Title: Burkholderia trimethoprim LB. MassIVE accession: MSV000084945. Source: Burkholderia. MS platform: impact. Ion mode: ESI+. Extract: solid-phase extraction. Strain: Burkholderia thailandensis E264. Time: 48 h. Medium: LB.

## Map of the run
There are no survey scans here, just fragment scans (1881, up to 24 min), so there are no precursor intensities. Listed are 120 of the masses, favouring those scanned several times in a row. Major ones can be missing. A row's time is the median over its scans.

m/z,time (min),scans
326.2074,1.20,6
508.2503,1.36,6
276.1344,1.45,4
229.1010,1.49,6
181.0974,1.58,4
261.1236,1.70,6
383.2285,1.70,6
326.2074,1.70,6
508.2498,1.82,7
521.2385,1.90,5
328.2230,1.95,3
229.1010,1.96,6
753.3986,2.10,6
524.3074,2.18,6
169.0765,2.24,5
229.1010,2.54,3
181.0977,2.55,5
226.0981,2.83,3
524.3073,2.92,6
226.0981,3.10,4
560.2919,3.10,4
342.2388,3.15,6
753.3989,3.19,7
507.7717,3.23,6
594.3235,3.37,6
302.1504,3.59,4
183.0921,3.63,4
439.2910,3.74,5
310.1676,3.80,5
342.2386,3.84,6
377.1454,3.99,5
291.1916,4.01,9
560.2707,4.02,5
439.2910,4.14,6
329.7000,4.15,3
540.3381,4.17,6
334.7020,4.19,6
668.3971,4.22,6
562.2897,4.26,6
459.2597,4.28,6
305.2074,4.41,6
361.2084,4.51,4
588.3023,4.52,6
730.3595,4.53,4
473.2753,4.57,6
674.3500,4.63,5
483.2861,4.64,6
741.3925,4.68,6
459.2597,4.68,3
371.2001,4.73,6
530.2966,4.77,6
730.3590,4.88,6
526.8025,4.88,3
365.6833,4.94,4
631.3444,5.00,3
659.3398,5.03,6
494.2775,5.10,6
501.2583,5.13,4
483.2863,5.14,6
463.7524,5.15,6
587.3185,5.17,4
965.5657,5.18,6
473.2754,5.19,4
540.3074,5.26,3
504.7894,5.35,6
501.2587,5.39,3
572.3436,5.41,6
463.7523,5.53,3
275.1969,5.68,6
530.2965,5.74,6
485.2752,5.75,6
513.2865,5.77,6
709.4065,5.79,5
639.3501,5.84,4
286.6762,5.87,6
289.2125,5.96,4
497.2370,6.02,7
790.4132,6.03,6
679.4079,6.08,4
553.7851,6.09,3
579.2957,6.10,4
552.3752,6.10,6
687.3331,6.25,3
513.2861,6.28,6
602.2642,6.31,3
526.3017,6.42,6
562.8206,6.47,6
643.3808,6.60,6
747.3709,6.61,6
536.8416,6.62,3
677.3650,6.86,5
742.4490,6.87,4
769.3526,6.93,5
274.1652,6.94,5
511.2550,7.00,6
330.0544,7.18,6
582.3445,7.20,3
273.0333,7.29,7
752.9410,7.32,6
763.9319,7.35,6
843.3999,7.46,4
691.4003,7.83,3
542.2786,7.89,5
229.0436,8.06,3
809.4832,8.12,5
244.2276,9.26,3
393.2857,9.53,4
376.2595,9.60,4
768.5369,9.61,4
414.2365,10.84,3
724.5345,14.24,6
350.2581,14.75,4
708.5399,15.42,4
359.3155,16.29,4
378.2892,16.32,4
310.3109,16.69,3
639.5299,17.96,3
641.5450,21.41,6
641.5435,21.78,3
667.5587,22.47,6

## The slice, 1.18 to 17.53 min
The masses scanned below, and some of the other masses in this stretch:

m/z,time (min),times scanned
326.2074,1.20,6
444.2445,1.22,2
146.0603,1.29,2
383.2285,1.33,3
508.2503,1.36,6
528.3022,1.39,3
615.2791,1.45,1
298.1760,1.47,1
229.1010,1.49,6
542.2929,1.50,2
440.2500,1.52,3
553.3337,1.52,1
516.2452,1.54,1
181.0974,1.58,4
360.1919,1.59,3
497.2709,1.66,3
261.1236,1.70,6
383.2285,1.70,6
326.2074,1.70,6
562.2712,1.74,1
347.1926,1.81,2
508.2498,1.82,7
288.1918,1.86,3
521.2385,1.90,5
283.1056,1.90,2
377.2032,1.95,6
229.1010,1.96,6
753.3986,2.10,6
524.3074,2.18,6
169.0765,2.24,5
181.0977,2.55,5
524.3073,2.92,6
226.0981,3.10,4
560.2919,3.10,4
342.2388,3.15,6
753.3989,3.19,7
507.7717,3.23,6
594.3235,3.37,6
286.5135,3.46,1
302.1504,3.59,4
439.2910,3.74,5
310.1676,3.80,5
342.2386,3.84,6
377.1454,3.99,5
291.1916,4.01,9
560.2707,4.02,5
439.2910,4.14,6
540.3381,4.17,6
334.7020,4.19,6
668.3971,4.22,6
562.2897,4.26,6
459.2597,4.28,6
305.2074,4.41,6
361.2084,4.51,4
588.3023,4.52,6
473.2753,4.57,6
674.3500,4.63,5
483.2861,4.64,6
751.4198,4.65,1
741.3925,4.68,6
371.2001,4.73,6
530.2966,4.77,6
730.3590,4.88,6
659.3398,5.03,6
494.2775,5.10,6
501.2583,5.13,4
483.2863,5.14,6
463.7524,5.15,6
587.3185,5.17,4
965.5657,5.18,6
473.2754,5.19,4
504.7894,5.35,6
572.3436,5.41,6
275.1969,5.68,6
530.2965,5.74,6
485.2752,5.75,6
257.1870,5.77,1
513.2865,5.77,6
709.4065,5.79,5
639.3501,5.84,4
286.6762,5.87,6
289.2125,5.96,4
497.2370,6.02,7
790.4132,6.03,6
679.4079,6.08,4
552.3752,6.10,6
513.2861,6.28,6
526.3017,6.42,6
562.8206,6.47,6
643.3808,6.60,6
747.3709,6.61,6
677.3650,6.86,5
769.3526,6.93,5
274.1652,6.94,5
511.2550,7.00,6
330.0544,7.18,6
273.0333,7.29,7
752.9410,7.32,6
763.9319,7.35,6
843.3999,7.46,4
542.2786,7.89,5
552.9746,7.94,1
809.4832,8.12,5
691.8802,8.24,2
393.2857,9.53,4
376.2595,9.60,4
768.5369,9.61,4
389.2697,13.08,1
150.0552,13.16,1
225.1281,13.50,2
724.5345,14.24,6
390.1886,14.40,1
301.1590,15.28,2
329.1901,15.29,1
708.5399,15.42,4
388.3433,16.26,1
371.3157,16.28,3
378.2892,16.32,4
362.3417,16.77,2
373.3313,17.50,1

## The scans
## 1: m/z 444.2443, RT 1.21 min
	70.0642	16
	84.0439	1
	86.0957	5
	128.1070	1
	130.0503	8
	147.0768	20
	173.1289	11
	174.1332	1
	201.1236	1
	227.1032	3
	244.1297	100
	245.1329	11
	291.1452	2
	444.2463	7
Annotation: C19H34N5O7+; most likely C19H33N5O7 as [M+H]+. No structure assigned.
Possible structures for C19H33N5O7 [M+H]+ (probability): CCC(C)C(NC(=O)C(N)CO)C(=O)N1CCCC1C(=O)NC(CCC(N)=O)C(=O)O (in silico), p=0.13; CC(C)CC(NC(=O)C(N)CO)C(=O)N1CCCC1C(=O)NC(CCC(N)=O)C(=O)O (in silico), p=0.06; not listed, p=0.81
Peak assignments: m/z 444.2463 precursor; m/z 244.1297 C10H18N3O4+; m/z 173.1289 C8H17N2O2+; m/z 147.0768 C5H11N2O3+; m/z 130.0503 C5H8NO3+; m/z 86.0957 C5H12N+

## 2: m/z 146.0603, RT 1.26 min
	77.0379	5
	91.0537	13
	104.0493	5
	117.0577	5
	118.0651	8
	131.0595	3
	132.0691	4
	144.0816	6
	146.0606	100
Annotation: Ion formula C9H8NO+; adduct and structure open.
Peak assignments: m/z 146.0606 precursor; m/z 118.0651 C8H8N+ (CO lost); m/z 117.0577 C8H7N+•; m/z 104.0493 C7H6N+ (C2H2O lost); m/z 91.0537 C7H7+ (C2HNO lost); m/z 77.0379 C6H5+ (C3H3NO lost)

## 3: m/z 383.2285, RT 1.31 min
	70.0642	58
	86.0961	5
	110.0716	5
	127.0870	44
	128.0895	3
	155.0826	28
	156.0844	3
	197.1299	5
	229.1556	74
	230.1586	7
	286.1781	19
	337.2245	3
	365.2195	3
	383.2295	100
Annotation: C18H31N4O5+; most likely C18H30N4O5 as [M+H]+. No structure assigned. Likely class: Polypeptides.
Possible structures for C18H30N4O5 [M+H]+ (probability): CCC(C)C(NC(=O)C1CCCN1C(=O)CNC(=O)C1CCCN1)C(=O)O (in silico), p=0.13; CC(C)CC(NC(=O)C1CCCN1C(=O)CNC(=O)C1CCCN1)C(=O)O (in silico), p=0.05; not listed, p=0.82
Peak assignments: m/z 383.2295 precursor; m/z 365.2195 C18H29N4O4+ (H2O lost); m/z 337.2245 C17H29N4O3+ (CH2O2 lost); m/z 229.1556 C11H21N2O3+; m/z 197.1299 C10H17N2O2+; m/z 155.0826 C7H11N2O2+; m/z 127.0870 C6H11N2O+; m/z 110.0716 C5H8N3+; m/z 86.0961 C5H12N+

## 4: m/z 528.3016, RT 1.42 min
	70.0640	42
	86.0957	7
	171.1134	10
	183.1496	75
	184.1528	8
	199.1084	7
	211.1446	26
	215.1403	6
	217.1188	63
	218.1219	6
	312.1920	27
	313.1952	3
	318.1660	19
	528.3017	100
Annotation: C24H42N5O8+; most likely C24H41N5O8 as [M+H]+. No structure assigned. Likely class: Polypeptides.
Possible structures for C24H41N5O8 [M+H]+ (probability): CC(C)CC(NC(=O)C1CCCN1)C(=O)NC(C(=O)N1CCCC1C(=O)NC(C(=O)O)C(C)O)C(C)O (in silico), p=0.13; CCC(C)C(NC(=O)C1CCCN1)C(=O)NC(C(=O)N1CCCC1C(=O)NC(C(=O)O)C(C)O)C(C)O (in silico), p=0.05; not listed, p=0.82
Peak assignments: m/z 528.3017 precursor; m/z 318.1660 C13H24N3O6+; m/z 312.1920 C15H26N3O4+; m/z 217.1188 C9H17N2O4+; m/z 215.1403 C10H19N2O3+; m/z 211.1446 C11H19N2O2+; m/z 199.1084 C9H15N2O3+; m/z 171.1134 C8H15N2O2+; m/z 86.0957 C5H12N+

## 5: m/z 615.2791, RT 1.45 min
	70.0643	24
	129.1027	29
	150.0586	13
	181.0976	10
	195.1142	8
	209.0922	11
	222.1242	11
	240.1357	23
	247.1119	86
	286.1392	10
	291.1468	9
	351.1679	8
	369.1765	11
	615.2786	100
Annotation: C26H43N6O9S+; most likely C26H42N6O9S as [M+H]+. No structure assigned.
Possible structures for C26H42N6O9S [M+H]+ (probability): CSCCC(NC(=O)C1CCCN1C(=O)C(CCC(=O)O)NC(=O)C(CCCCN)NC(=O)C1CCC(=O)N1)C(=O)O (in silico), p=0.21; not listed, p=0.79
Peak assignments: m/z 615.2786 precursor; m/z 351.1679 C16H23N4O5+; m/z 291.1468 C14H19N4O3+; m/z 240.1357 C11H18N3O3+; m/z 222.1242 C11H16N3O2+; m/z 209.0922 C10H13N2O3+; m/z 195.1142 C10H15N2O2+; m/z 181.0976 C9H13N2O2+; m/z 150.0586 C5H12NO2S+; m/z 129.1027 C6H13N2O+; m/z 70.0643 C4H8N+

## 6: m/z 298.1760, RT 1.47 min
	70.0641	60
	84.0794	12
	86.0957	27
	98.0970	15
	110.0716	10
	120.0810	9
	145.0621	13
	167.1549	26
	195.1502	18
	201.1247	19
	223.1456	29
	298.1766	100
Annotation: C14H24N3O4+; most likely C14H23N3O4 as [M+H]+. No structure assigned.
Peak assignments: m/z 298.1766 precursor; m/z 223.1456 C12H19N2O2+ (C2H5NO2 lost); m/z 201.1247 C9H17N2O3+ (C5H7NO lost); m/z 195.1502 C11H19N2O+; m/z 167.1549 C10H19N2+; m/z 145.0621 C5H9N2O3+; m/z 110.0716 C5H8N3+; m/z 98.0970 C6H12N+; m/z 86.0957 C5H12N+

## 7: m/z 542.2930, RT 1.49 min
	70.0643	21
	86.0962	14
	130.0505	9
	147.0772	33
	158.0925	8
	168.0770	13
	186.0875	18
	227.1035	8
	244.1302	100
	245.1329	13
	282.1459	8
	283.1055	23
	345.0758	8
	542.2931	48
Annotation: C23H40N7O8+; most likely C23H39N7O8 as [M+H]+. No structure assigned.
Possible structures for C23H39N7O8 [M+H]+ (probability): CC(C)CC(NC(=O)CNC(=O)C(N)CCC(N)=O)C(=O)N1CCCC1C(=O)NC(CCC(N)=O)C(=O)O (in silico), p=0.10; CCC(C)C(NC(=O)CNC(=O)C(N)CCC(N)=O)C(=O)N1CCCC1C(=O)NC(CCC(N)=O)C(=O)O (in silico), p=0.03; not listed, p=0.87
Peak assignments: m/z 542.2931 precursor; m/z 186.0875 C7H12N3O3+; m/z 168.0770 C7H10N3O2+; m/z 158.0925 C6H12N3O2+; m/z 147.0772 C5H11N2O3+; m/z 130.0505 C5H8NO3+; m/z 86.0962 C5H12N+

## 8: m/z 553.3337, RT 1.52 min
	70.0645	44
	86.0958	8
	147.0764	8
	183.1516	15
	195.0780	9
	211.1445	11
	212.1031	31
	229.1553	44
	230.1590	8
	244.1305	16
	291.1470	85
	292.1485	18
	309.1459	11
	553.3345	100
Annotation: C26H45N6O7+; most likely C26H44N6O7 as [M+H]+. No structure assigned.
Peak assignments: m/z 553.3345 precursor; m/z 309.1459 C15H21N2O5+; m/z 244.1305 C10H18N3O4+; m/z 229.1553 C11H21N2O3+; m/z 212.1031 C9H14N3O3+; m/z 211.1445 C11H19N2O2+; m/z 195.0780 C9H11N2O3+; m/z 147.0764 C5H11N2O3+; m/z 86.0958 C5H12N+; m/z 70.0645 C4H8N+

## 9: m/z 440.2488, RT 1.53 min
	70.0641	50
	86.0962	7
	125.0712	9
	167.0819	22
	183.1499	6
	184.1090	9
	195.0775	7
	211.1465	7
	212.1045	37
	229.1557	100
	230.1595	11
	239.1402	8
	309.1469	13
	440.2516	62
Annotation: C20H34N5O6+; most likely C20H33N5O6 as [M+H]+. No structure assigned.
Peak assignments: m/z 440.2516 precursor; m/z 309.1469 C15H21N2O5+; m/z 239.1402 C12H19N2O3+; m/z 229.1557 C11H21N2O3+; m/z 195.0775 C9H11N2O3+; m/z 184.1090 C8H14N3O2+; m/z 167.0819 C8H11N2O2+; m/z 125.0712 C6H9N2O+; m/z 86.0962 C5H12N+

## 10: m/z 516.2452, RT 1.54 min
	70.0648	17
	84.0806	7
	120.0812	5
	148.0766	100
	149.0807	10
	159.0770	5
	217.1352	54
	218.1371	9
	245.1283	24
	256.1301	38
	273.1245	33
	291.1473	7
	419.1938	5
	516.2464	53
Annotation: Tentative composition C25H34N5O7+.
Peak assignments: m/z 516.2464 precursor; m/z 419.1938 C20H27N4O6+ (C5H7NO lost); m/z 273.1245 C15H17N2O3+; m/z 256.1301 C11H18N3O4+; m/z 245.1283 C14H17N2O2+; m/z 217.1352 C13H17N2O+; m/z 159.0770 C6H11N2O3+; m/z 148.0766 C9H10NO+; m/z 84.0806 C5H10N+; m/z 70.0648 C4H8N+

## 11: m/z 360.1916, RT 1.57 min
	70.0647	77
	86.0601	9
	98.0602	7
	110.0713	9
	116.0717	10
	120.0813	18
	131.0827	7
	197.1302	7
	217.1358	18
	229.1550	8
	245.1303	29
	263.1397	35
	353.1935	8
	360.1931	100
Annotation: C19H26N3O4+; most likely C19H25N3O4 as [M+H]+. No structure assigned. Likely class: Polypeptides.
Possible structures for C19H25N3O4 [M+H]+ (probability): Pro-Pro-Phe, O=C(O)C(Cc1ccccc1)NC(=O)C1CCCN1C(=O)C1CCCN1, p=0.56; Pro-Phe-Pro, O=C(NC(Cc1ccccc1)C(=O)N1CCCC1C(=O)O)C1CCCN1, p=0.04; not listed, p=0.40
Peak assignments: m/z 360.1931 precursor; m/z 263.1397 C14H19N2O3+ (C5H7NO lost); m/z 245.1303 C14H17N2O2+; m/z 229.1550 C11H21N2O3+; m/z 131.0827 C5H11N2O2+; m/z 116.0717 C5H10NO2+; m/z 110.0713 C5H8N3+; m/z 98.0602 C5H8NO+; m/z 86.0601 C4H8NO+; m/z 70.0647 C4H8N+

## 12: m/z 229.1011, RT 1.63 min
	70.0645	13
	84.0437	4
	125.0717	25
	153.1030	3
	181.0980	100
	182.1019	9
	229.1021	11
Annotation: [M+H]+ of C10H16N2O2S; a weak lead is cyclo(methionylpropyl), CSCCC1NC(=O)C2CCCN2C1=O or something close to it.
Peak assignments: m/z 229.1021 precursor; m/z 181.0980 C9H13N2O2+ (CH4S lost); m/z 125.0717 C6H9N2O+; m/z 70.0645 C4H8N+

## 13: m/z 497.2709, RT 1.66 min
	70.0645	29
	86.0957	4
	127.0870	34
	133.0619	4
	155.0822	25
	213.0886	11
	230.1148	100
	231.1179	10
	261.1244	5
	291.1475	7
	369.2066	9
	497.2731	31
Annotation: [M+H]+ of C22H36N6O7; a weak lead is CCC(C)C(NC(=O)C1CCCN1C(=O)CN)C(=O)N1CCCC1C(=O)NC(CC(N)=O)C(=O)O or something close to it.
Peak assignments: m/z 497.2731 precursor; m/z 261.1244 C14H17N2O3+; m/z 230.1148 C9H16N3O4+; m/z 155.0822 C7H11N2O2+; m/z 133.0619 C4H9N2O3+; m/z 127.0870 C6H11N2O+; m/z 70.0645 C4H8N+

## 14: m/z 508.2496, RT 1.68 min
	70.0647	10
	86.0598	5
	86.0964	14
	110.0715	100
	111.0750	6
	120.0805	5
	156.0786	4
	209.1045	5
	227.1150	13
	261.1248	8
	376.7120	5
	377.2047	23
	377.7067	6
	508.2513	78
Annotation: C22H34N7O7+; most likely C22H33N7O7 as [M+H]+. No structure assigned. This scan alone may not settle the call.
Possible structures for C22H33N7O7 [M+H]+ (probability): CCC(C)C(NC(=O)CNC(=O)C1CCC(=O)N1)C(=O)NC(Cc1cnc[nH]1)C(=O)NC(C)C(=O)O (in silico), p=0.15; not listed, p=0.85
Peak assignments: m/z 508.2513 precursor; m/z 377.2047 C15H29N4O7+; m/z 261.1248 C14H17N2O3+; m/z 227.1150 C9H15N4O3+; m/z 209.1045 C9H13N4O2+; m/z 110.0715 C5H8N3+; m/z 86.0964 C5H12N+; m/z 86.0598 C4H8NO+; m/z 70.0647 C4H8N+

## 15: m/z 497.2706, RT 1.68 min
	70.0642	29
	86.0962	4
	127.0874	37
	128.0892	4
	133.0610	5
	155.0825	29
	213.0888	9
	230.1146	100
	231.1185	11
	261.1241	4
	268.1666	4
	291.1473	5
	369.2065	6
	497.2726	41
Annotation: [M+H]+ of C22H36N6O7; a weak lead is CCC(C)C(NC(=O)C1CCCN1C(=O)CN)C(=O)N1CCCC1C(=O)NC(CC(N)=O)C(=O)O or something close to it.
Possible structures for C22H36N6O7 [M+H]+ (probability): CCC(C)C(NC(=O)C1CCCN1C(=O)CN)C(=O)N1CCCC1C(=O)NC(CC(N)=O)C(=O)O, p=0.20; CC(C)CC(NC(=O)C1CCCN1C(=O)CN)C(=O)N1CCCC1C(=O)NC(CC(N)=O)C(=O)O (in silico), p=0.06; not listed, p=0.74
Peak assignments: m/z 497.2726 precursor; m/z 261.1241 C14H17N2O3+; m/z 230.1146 C9H16N3O4+; m/z 213.0888 C10H9N6+; m/z 155.0825 C7H11N2O2+; m/z 133.0610 C4H9N2O3+; m/z 127.0874 C6H11N2O+

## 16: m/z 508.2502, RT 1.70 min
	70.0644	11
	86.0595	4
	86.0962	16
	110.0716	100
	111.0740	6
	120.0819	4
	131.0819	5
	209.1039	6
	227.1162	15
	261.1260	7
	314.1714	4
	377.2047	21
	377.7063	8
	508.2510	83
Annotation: C22H34N7O7+; most likely C22H33N7O7 as [M+H]+. No structure assigned. This scan alone may not settle the call.
Possible structures for C22H33N7O7 [M+H]+ (probability): CCC(C)C(NC(=O)CNC(=O)C1CCC(=O)N1)C(=O)NC(Cc1cnc[nH]1)C(=O)NC(C)C(=O)O (in silico), p=0.17; not listed, p=0.83
Peak assignments: m/z 508.2510 precursor; m/z 377.2047 C15H29N4O7+; m/z 209.1039 C9H13N4O2+; m/z 131.0819 C5H11N2O2+; m/z 110.0716 C5H8N3+; m/z 86.0962 C5H12N+; m/z 86.0595 C4H8NO+; m/z 70.0644 C4H8N+

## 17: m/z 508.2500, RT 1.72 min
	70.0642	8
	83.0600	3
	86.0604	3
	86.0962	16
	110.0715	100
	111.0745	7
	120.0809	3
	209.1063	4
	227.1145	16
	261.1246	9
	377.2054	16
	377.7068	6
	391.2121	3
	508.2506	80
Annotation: C22H34N7O7+; most likely C22H33N7O7 as [M+H]+. No structure assigned. This scan alone may not settle the call.
Possible structures for C22H33N7O7 [M+H]+ (probability): CCC(C)C(NC(=O)CNC(=O)C1CCC(=O)N1)C(=O)NC(Cc1cnc[nH]1)C(=O)NC(C)C(=O)O (in silico), p=0.15; not listed, p=0.85
Peak assignments: m/z 508.2506 precursor; m/z 377.2054 C15H29N4O7+; m/z 261.1246 C14H17N2O3+; m/z 227.1145 C9H15N4O3+; m/z 110.0715 C5H8N3+; m/z 86.0962 C5H12N+

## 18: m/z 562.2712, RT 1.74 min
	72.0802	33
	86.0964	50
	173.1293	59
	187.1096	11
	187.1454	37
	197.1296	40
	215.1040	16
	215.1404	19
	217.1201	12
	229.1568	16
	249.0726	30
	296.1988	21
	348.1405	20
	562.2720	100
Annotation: C23H40N5O11+; most likely C23H39N5O11 as [M+H]+. No structure assigned.
Possible structures for C23H39N5O11 [M+H]+ (probability): CCC(C)C(N)C(=O)NC(C(=O)NC(C(=O)NC(CC(=O)O)C(=O)NC(CC(=O)O)C(=O)O)C(C)C)C(C)O (in silico), p=0.17; not listed, p=0.83
Peak assignments: m/z 562.2720 precursor; m/z 348.1405 C13H22N3O8+; m/z 249.0726 C8H13N2O7+; m/z 229.1568 C14H19N3+•; m/z 217.1201 C9H17N2O4+; m/z 215.1404 C10H19N2O3+; m/z 215.1040 C9H15N2O4+; m/z 197.1296 C10H17N2O2+; m/z 187.1454 C9H19N2O2+; m/z 173.1293 C8H17N2O2+; m/z 86.0964 C5H12N+; m/z 72.0802 C4H10N+

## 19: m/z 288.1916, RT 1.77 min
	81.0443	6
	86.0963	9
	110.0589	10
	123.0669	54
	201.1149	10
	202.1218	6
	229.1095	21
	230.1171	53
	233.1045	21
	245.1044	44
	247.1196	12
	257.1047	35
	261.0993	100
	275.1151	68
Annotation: Tentative composition C13H26N3O4+. Much of the strong signal is not assigned to this ion.

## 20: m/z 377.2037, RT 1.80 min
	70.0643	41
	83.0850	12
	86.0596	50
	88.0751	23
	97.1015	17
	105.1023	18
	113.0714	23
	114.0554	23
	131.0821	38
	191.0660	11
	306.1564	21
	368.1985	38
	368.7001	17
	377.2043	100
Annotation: By mass alone: 114.0554 C5H8NO2+, 113.0714 C5H9N2O+, 105.1023 C4H13N2O+, 97.1015 C7H13+, 88.0751 C4H10NO+, 86.0596 C4H8NO+, 83.0850 C6H11+. Formula: undetermined. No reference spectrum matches.

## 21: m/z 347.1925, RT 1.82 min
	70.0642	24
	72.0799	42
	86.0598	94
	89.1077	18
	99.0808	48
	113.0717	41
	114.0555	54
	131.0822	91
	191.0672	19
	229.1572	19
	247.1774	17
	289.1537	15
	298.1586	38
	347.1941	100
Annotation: By mass alone: 114.0555 C5H8NO2+, 113.0717 C5H9N2O+, 99.0808 C6H11O+, 89.1077 C4H13N2+, 86.0598 C4H8NO+. Formula: undetermined. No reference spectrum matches.

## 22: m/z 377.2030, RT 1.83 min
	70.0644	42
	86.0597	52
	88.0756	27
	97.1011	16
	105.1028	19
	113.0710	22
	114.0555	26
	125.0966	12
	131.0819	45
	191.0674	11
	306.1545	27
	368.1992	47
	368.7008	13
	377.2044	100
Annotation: By mass alone: 131.0819 C5H11N2O2+, 125.0966 C8H13O+, 114.0555 C5H8NO2+, 113.0710 C5H9N2O+, 105.1028 C4H13N2O+, 97.1011 C7H13+, 88.0756 C4H10NO+, 86.0597 C4H8NO+, 70.0644 C4H8N+. Often a marker: 70.0644 (proline immonium); isomers are possible. Formula: undetermined. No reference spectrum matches.

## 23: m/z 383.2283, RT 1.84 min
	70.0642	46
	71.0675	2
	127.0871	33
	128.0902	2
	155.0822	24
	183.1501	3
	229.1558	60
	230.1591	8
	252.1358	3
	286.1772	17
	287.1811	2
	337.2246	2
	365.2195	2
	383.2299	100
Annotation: C18H31N4O5+; most likely C18H30N4O5 as [M+H]+. No structure assigned.
Possible structures for C18H30N4O5 [M+H]+ (probability): CCC(C)C(NC(=O)C1CCCN1C(=O)CNC(=O)C1CCCN1)C(=O)O (in silico), p=0.13; CC(C)CC(NC(=O)C1CCCN1C(=O)CNC(=O)C1CCCN1)C(=O)O (in silico), p=0.05; not listed, p=0.82
Peak assignments: m/z 383.2299 precursor; m/z 337.2246 C17H29N4O3+ (CH2O2 lost); m/z 286.1772 C13H24N3O4+ (C5H7NO lost); m/z 252.1358 C12H18N3O3+; m/z 229.1558 C11H21N2O3+; m/z 155.0822 C7H11N2O2+; m/z 127.0871 C6H11N2O+

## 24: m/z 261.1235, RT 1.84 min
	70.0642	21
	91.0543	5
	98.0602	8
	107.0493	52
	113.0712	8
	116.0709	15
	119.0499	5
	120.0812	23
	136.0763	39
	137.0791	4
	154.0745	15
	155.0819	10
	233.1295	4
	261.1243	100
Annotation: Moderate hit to cyclo(tyrosyl-prolyl), O=C1C(Cc2ccc(O)cc2)N=C(O)C2CCCN12; C14H16N2O3 as [M+H]+. The formula is firmer than the structure.
Peak assignments: m/z 233.1295 C13H17N2O2+ (CO lost); m/z 155.0819 C7H11N2O2+; m/z 154.0745 C7H10N2O2+•; m/z 136.0763 C8H10NO+; m/z 119.0499 C8H7O+; m/z 113.0712 C5H9N2O+; m/z 107.0493 C7H7O+; m/z 98.0602 C5H8NO+; m/z 91.0543 C7H7+

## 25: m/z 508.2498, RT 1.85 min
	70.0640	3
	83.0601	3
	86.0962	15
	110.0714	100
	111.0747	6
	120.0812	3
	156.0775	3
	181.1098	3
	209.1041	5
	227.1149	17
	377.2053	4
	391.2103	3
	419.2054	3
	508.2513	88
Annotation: C22H34N7O7+; most likely C22H33N7O7 as [M+H]+. No structure assigned. Likely class: Polypeptides. This scan alone may not settle the call.
Possible structures for C22H33N7O7 [M+H]+ (probability): CCC(C)C(NC(=O)CNC(=O)C1CCC(=O)N1)C(=O)NC(Cc1cnc[nH]1)C(=O)NC(C)C(=O)O (in silico), p=0.17; not listed, p=0.83
Peak assignments: m/z 508.2513 precursor; m/z 377.2053 C15H29N4O7+; m/z 227.1149 C9H15N4O3+; m/z 209.1041 C9H13N4O2+; m/z 110.0714 C5H8N3+; m/z 86.0962 C5H12N+

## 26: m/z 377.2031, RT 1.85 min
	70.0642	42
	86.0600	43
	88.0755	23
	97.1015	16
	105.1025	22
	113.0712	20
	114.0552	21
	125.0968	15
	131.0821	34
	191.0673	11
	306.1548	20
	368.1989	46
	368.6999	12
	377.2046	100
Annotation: By mass alone: 125.0968 C8H13O+, 114.0552 C5H8NO2+, 113.0712 C5H9N2O+, 105.1025 C4H13N2O+, 97.1015 C7H13+, 88.0755 C4H10NO+, 86.0600 C4H8NO+. Formula: undetermined. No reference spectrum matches.

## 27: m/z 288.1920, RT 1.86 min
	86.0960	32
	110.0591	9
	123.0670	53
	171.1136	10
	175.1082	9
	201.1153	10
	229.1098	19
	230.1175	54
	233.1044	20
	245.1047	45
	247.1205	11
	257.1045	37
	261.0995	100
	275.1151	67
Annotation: Tentative composition C13H26N3O4+. Much of the strong signal is not assigned to this ion.

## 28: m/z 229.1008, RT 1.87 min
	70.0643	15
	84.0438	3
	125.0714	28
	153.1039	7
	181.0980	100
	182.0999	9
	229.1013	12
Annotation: [M+H]+ of C10H16N2O2S; a weak lead is cyclo(methionylpropyl), CSCCC1NC(=O)C2CCCN2C1=O or something close to it.
Peak assignments: m/z 229.1013 precursor; m/z 181.0980 C9H13N2O2+ (CH4S lost); m/z 125.0714 C6H9N2O+

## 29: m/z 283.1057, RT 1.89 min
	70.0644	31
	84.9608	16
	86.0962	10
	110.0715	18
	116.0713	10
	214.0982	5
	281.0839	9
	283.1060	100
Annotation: [M+Na]+ of C14H16N2O3; a weak lead is cyclo(tyrosyl-prolyl), O=C1NC(Cc2ccc(O)cc2)C(=O)N2CCCC12 or something close to it. This ion alone may not settle the call.
Peak assignments: m/z 283.1060 precursor; m/z 116.0713 C5H10NO2+; m/z 86.0962 C5H12N+; m/z 70.0644 C4H8N+

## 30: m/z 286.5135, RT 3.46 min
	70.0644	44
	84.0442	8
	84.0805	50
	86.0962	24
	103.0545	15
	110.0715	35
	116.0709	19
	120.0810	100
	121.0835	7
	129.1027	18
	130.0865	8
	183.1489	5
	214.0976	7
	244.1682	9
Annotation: By mass alone: 86.0962 C5H12N+, 84.0805 C5H10N+, 84.0442 C4H6NO+, 70.0644 C4H8N+. Often a marker: 86.0962 (leucine or isoleucine immonium), 84.0805 (lysine or pipecolate immonium), 70.0644 (proline immonium); isomers are possible. Formula: undetermined. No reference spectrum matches.

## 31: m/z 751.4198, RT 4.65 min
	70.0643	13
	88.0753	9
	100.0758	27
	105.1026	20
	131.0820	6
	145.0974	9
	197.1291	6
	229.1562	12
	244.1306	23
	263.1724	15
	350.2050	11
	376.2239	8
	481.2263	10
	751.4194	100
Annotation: By mass alone: 145.0974 C6H13N2O2+, 131.0820 C5H11N2O2+, 105.1026 C4H13N2O+, 88.0753 C4H10NO+. Formula: undetermined. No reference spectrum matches.

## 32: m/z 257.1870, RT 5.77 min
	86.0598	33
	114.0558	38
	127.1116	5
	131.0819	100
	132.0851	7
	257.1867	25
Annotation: C13H25N2O3+; most likely C13H24N2O3 as [M+H]+. No structure assigned.
Peak assignments: m/z 257.1867 precursor; m/z 131.0819 C5H11N2O2+; m/z 127.1116 C8H15O+; m/z 114.0558 C5H8NO2+; m/z 86.0598 C4H8NO+

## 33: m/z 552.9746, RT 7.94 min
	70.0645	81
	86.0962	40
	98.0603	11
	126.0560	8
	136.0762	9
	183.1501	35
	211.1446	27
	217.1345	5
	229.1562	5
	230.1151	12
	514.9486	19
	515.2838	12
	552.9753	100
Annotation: By mass alone: 136.0762 C8H10NO+, 126.0560 C6H8NO2+, 86.0962 C5H12N+, 70.0645 C4H8N+. Often a marker: 86.0962 (leucine or isoleucine immonium), 70.0645 (proline immonium); isomers are possible. Formula: undetermined. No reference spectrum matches.

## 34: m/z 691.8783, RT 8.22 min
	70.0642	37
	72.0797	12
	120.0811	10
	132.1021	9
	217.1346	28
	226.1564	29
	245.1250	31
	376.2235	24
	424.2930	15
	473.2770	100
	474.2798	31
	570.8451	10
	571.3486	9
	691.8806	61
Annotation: Formula: undetermined. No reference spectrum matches.

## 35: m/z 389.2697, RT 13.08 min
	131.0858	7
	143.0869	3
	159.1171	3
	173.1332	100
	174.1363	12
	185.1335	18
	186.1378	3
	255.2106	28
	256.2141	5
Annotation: C24H37O4+; most likely C24H36O4 as [M+H]+. No structure assigned.
Possible structures for C24H36O4 [M+H]+ (probability): CC(C)c1ccc2c(c1)CCC1C(C)(C(=O)OCCOCCO)CCCC21C, p=0.48; CC(C)c1ccc2c(c1)CCC1CC(C)(C(=O)OCCOCCO)CCC21C, p=0.10; not listed, p=0.42
Peak assignments: m/z 255.2106 C19H27+; m/z 185.1335 C14H17+; m/z 173.1332 C13H17+; m/z 131.0858 C10H11+

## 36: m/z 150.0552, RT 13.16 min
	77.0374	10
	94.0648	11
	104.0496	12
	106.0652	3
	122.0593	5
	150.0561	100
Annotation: Ion formula C8H8NO2+; adduct and structure open.
Peak assignments: m/z 150.0561 precursor; m/z 106.0652 C7H8N+ (CO2 lost); m/z 104.0496 C7H6N+ (CH2O2 lost); m/z 94.0648 C6H8N+ (C2O2 lost)

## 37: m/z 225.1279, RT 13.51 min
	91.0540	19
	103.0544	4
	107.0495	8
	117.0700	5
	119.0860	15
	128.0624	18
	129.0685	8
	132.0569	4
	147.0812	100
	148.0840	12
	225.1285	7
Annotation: Ion formula C16H17O+; adduct and structure open.
Peak assignments: m/z 225.1285 precursor; m/z 147.0812 C10H11O+ (C6H6 lost); m/z 128.0624 C10H8+•; m/z 119.0860 C9H11+; m/z 117.0700 C9H9+; m/z 107.0495 C7H7O+; m/z 91.0540 C7H7+

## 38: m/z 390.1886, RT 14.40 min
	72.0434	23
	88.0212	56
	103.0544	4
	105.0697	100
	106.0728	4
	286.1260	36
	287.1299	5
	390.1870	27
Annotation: By mass alone: 105.0697 C8H9+. Tentative formulas, best first: C25H28NOS+ 0.34. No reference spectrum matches.

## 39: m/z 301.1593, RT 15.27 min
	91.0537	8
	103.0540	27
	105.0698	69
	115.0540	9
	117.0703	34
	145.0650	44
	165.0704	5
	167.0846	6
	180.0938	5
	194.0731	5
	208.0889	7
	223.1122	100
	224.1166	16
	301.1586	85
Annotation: Tentative composition C22H21O+.
Peak assignments: m/z 301.1586 precursor; m/z 223.1122 C16H15O+ (C6H6 lost); m/z 165.0704 C13H9+; m/z 145.0650 C10H9O+; m/z 117.0703 C9H9+; m/z 115.0540 C9H7+; m/z 105.0698 C8H9+; m/z 103.0540 C8H7+; m/z 91.0537 C7H7+

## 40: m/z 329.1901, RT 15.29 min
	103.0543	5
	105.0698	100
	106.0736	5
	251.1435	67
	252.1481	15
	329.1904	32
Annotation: Precursor loses C6H6 to 251.1435. Tentative formulas, best first: C24H25O+ 0.68; C16H29N2O3S+ 0.32. Under C24H25O+: assigned ions: 251.1435 C18H19O+, 105.0698 C8H9+, 103.0543 C8H7+. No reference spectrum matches.

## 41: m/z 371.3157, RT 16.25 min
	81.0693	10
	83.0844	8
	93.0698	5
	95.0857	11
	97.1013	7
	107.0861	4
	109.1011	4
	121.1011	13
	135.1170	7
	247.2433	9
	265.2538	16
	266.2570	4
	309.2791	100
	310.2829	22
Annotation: [M+H]+ of C22H42O4; a weak lead is 2-(2-hydroxyethoxy)ethyl (Z)-octadec-9-enoate, CCCCCCCCC=CCCCCCCCC(=O)OCCOCCO or something close to it.
Peak assignments: m/z 309.2791 C20H37O2+ (C2H6O2 lost); m/z 265.2538 C18H33O+; m/z 135.1170 C10H15+; m/z 121.1011 C9H13+; m/z 109.1011 C8H13+; m/z 107.0861 C8H11+; m/z 97.1013 C7H13+; m/z 95.0857 C7H11+; m/z 93.0698 C7H9+; m/z 81.0693 C6H9+

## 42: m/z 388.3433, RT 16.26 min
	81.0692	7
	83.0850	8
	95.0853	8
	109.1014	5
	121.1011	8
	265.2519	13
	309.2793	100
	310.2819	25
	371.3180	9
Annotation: Elutes with scan 41, and together they fit one molecule, C22H42O4, as [M+H]+ there and [M+NH4]+ here. The ion is then C22H46NO4+.
Peak assignments: m/z 371.3180 C22H43O4+ (NH3 lost); m/z 309.2793 C20H37O2+; m/z 121.1011 C9H13+; m/z 109.1014 C8H13+; m/z 95.0853 C7H11+; m/z 83.0850 C6H11+; m/z 81.0692 C6H9+

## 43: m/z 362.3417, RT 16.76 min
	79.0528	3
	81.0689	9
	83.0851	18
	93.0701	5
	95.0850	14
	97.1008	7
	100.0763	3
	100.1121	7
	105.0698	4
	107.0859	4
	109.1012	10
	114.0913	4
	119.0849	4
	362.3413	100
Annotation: C24H44NO+; most likely C24H43NO as [M+H]+. No structure assigned.
Peak assignments: m/z 362.3413 precursor; m/z 119.0849 C9H11+; m/z 114.0913 C6H12NO+; m/z 109.1012 C8H13+; m/z 107.0859 C8H11+; m/z 105.0698 C8H9+; m/z 100.1121 C6H14N+; m/z 100.0763 C5H10NO+; m/z 97.1008 C7H13+; m/z 95.0850 C7H11+; m/z 93.0701 C7H9+; m/z 83.0851 C6H11+

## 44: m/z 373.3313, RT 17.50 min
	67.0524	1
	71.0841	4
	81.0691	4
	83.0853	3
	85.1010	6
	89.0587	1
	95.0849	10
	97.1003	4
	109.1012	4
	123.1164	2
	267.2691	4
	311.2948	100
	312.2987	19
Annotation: Likely 2-(2-hydroxyethoxy)ethyl octadecanoate, CCCCCCCCCCCCCCCCCC(=O)OCCOCCO or a close isomer (C22H44O4, [M+H]+). Likely class: Fatty Acyls.
Peak assignments: m/z 311.2948 C20H39O2+ (C2H6O2 lost); m/z 95.0849 C7H11+; m/z 85.1010 C6H13+; m/z 81.0691 C6H9+

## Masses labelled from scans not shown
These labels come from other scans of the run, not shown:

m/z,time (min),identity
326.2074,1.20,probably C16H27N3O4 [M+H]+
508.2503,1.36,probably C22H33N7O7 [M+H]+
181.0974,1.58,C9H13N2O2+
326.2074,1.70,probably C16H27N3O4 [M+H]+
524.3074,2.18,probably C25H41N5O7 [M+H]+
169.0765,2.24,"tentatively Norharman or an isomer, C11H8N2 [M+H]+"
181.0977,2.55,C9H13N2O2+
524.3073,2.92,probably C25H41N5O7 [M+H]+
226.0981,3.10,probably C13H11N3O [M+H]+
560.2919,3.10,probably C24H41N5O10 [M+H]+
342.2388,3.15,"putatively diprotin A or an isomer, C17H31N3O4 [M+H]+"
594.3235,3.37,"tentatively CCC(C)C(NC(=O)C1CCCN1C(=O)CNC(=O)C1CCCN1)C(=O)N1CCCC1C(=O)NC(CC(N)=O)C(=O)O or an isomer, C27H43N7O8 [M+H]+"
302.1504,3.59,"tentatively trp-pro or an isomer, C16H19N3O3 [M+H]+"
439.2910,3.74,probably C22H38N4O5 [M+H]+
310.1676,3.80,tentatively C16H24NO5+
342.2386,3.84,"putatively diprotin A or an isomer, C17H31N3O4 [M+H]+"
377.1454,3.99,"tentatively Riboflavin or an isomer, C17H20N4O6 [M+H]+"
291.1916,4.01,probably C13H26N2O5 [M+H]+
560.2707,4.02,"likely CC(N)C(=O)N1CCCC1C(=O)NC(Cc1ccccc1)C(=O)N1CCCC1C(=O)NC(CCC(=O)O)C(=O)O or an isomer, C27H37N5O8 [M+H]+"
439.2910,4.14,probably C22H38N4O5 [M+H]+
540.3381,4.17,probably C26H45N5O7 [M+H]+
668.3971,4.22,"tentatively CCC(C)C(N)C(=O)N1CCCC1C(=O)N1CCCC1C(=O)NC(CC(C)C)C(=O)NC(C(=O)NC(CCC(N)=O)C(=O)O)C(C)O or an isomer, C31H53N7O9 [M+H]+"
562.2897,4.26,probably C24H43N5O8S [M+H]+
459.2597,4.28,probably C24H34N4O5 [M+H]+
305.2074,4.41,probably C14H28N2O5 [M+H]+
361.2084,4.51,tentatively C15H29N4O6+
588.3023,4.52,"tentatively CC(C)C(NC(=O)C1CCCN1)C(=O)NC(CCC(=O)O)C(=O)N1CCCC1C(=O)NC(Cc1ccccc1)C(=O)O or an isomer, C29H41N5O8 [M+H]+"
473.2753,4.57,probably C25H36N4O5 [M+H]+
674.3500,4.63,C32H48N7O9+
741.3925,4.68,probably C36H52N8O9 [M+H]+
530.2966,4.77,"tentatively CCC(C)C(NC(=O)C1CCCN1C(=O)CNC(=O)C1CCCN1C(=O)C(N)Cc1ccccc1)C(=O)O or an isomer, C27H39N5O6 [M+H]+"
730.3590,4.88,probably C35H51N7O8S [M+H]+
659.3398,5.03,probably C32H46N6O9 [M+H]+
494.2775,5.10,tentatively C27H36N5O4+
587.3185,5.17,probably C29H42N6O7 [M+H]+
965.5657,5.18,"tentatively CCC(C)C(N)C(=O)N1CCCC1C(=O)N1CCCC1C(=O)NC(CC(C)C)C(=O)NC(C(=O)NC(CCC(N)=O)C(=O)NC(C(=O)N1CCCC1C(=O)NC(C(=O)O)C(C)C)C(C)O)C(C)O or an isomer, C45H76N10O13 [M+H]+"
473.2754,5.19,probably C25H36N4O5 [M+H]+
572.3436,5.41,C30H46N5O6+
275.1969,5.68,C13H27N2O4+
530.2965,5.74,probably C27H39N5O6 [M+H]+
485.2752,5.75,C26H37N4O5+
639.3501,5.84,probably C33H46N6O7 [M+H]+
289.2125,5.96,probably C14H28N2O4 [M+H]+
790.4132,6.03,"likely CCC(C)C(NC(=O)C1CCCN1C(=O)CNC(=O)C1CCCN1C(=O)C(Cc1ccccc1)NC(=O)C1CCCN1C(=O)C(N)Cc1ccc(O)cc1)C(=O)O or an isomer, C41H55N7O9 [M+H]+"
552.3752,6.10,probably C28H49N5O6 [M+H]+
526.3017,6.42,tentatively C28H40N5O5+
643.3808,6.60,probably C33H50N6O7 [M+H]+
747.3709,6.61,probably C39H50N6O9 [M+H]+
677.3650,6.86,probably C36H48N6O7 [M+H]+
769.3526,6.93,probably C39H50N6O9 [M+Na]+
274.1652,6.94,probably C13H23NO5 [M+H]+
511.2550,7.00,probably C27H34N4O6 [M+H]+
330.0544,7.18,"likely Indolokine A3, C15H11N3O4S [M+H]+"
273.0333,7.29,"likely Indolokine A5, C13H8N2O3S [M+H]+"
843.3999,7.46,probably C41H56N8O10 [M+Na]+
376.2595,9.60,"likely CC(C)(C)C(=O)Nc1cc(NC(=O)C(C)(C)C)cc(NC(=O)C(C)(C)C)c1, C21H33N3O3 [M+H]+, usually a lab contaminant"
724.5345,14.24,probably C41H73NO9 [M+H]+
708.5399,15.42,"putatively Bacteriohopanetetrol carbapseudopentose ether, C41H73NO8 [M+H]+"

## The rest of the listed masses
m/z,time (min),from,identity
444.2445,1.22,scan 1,probably C19H33N5O7 [M+H]+
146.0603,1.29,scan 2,C9H8NO+
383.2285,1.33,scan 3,probably C18H30N4O5 [M+H]+
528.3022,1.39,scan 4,probably C24H41N5O8 [M+H]+
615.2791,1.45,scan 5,probably C26H42N6O9S [M+H]+
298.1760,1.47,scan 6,probably C14H23N3O4 [M+H]+
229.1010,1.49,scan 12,"tentatively cyclo(methionylpropyl) or an isomer, C10H16N2O2S [M+H]+"
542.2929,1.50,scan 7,probably C23H39N7O8 [M+H]+
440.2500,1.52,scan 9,probably C20H33N5O6 [M+H]+
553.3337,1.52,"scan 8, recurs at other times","probably C26H44N6O7 [M+H]+ (perhaps background, or a peak's tail)"
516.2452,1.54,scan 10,tentatively C25H34N5O7+
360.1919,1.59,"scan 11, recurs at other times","probably C19H25N3O4 [M+H]+ (perhaps background, or a peak's tail)"
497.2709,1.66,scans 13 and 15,"tentatively CCC(C)C(NC(=O)C1CCCN1C(=O)CN)C(=O)N1CCCC1C(=O)NC(CC(N)=O)C(=O)O or an isomer, C22H36N6O7 [M+H]+"
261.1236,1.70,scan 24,"tentatively cyclo(tyrosyl-prolyl) or an isomer, C14H16N2O3 [M+H]+"
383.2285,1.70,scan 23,probably C18H30N4O5 [M+H]+
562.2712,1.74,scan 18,probably C23H39N5O11 [M+H]+
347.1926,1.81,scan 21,unlabelled
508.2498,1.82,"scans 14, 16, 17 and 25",probably C22H33N7O7 [M+H]+
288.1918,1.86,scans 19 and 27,tentatively C13H26N3O4+ (the spectrum may be mixed)
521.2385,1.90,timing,probably [2M+H]+ of the molecule that gives 283.1056 (tentatively cyclo(tyrosyl-prolyl) or an isomer)
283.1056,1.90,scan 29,"tentatively cyclo(tyrosyl-prolyl) or an isomer, C14H16N2O3 [M+Na]+"
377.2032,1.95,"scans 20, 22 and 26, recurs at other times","unlabelled (perhaps background, or a peak's tail)"
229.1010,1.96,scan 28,"tentatively cyclo(methionylpropyl) or an isomer, C10H16N2O2S [M+H]+"
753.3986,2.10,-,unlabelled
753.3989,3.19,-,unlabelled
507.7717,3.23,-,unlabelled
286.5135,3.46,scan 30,unlabelled
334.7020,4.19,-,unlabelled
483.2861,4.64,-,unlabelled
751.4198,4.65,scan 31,unlabelled
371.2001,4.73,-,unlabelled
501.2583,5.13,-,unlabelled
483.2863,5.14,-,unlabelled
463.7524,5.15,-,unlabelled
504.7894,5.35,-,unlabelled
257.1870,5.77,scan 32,probably C13H24N2O3 [M+H]+
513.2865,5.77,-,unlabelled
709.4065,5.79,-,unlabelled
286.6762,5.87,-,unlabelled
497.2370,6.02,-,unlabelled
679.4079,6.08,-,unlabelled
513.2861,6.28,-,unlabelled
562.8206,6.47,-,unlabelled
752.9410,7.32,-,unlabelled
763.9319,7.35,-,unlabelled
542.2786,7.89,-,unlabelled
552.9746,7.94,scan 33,unlabelled
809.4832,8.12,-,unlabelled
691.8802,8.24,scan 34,unlabelled
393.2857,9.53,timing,"probably [M+NH4]+ of the molecule that gives 376.2595 (C21H33N3O3), usually a lab contaminant"
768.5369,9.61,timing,"probably [2M+NH4]+ of the molecule that gives 376.2595 (C21H33N3O3), usually a lab contaminant"
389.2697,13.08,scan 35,probably C24H36O4 [M+H]+
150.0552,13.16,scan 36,C8H8NO2+
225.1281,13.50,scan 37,C16H17O+
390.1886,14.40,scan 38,unlabelled
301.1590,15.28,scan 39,tentatively C22H21O+
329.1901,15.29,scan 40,unlabelled
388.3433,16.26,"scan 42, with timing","probably [M+NH4]+ of the molecule that gives 371.3157 (C22H42O4), usually a lab contaminant"
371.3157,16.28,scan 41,"tentatively 2-(2-hydroxyethoxy)ethyl (Z)-octadec-9-enoate or an isomer, C22H42O4 [M+H]+, usually a lab contaminant"
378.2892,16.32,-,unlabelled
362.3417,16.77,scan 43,probably C24H43NO [M+H]+
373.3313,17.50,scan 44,"likely 2-(2-hydroxyethoxy)ethyl octadecanoate or an isomer, C22H44O4 [M+H]+, usually a lab contaminant"

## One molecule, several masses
- At 1.90 min, 2 masses probably come from one molecule, tentatively cyclo(tyrosyl-prolyl) or an isomer (C14H16N2O3): 283.1056 [M+Na]+ and 521.2385 [2M+H]+.
- At 9.60 min, 3 masses probably come from one molecule, likely CC(C)(C)C(=O)Nc1cc(NC(=O)C(C)(C)C)cc(NC(=O)C(C)(C)C)c1 (C21H33N3O3), usually a lab contaminant: 376.2595 [M+H]+, 393.2857 [M+NH4]+ and 768.5369 [2M+NH4]+.
- At 16.28 min, 2 masses probably come from one molecule, tentatively 2-(2-hydroxyethoxy)ethyl (Z)-octadec-9-enoate or an isomer (C22H42O4), usually a lab contaminant: 371.3157 [M+H]+ and 388.3433 [M+NH4]+.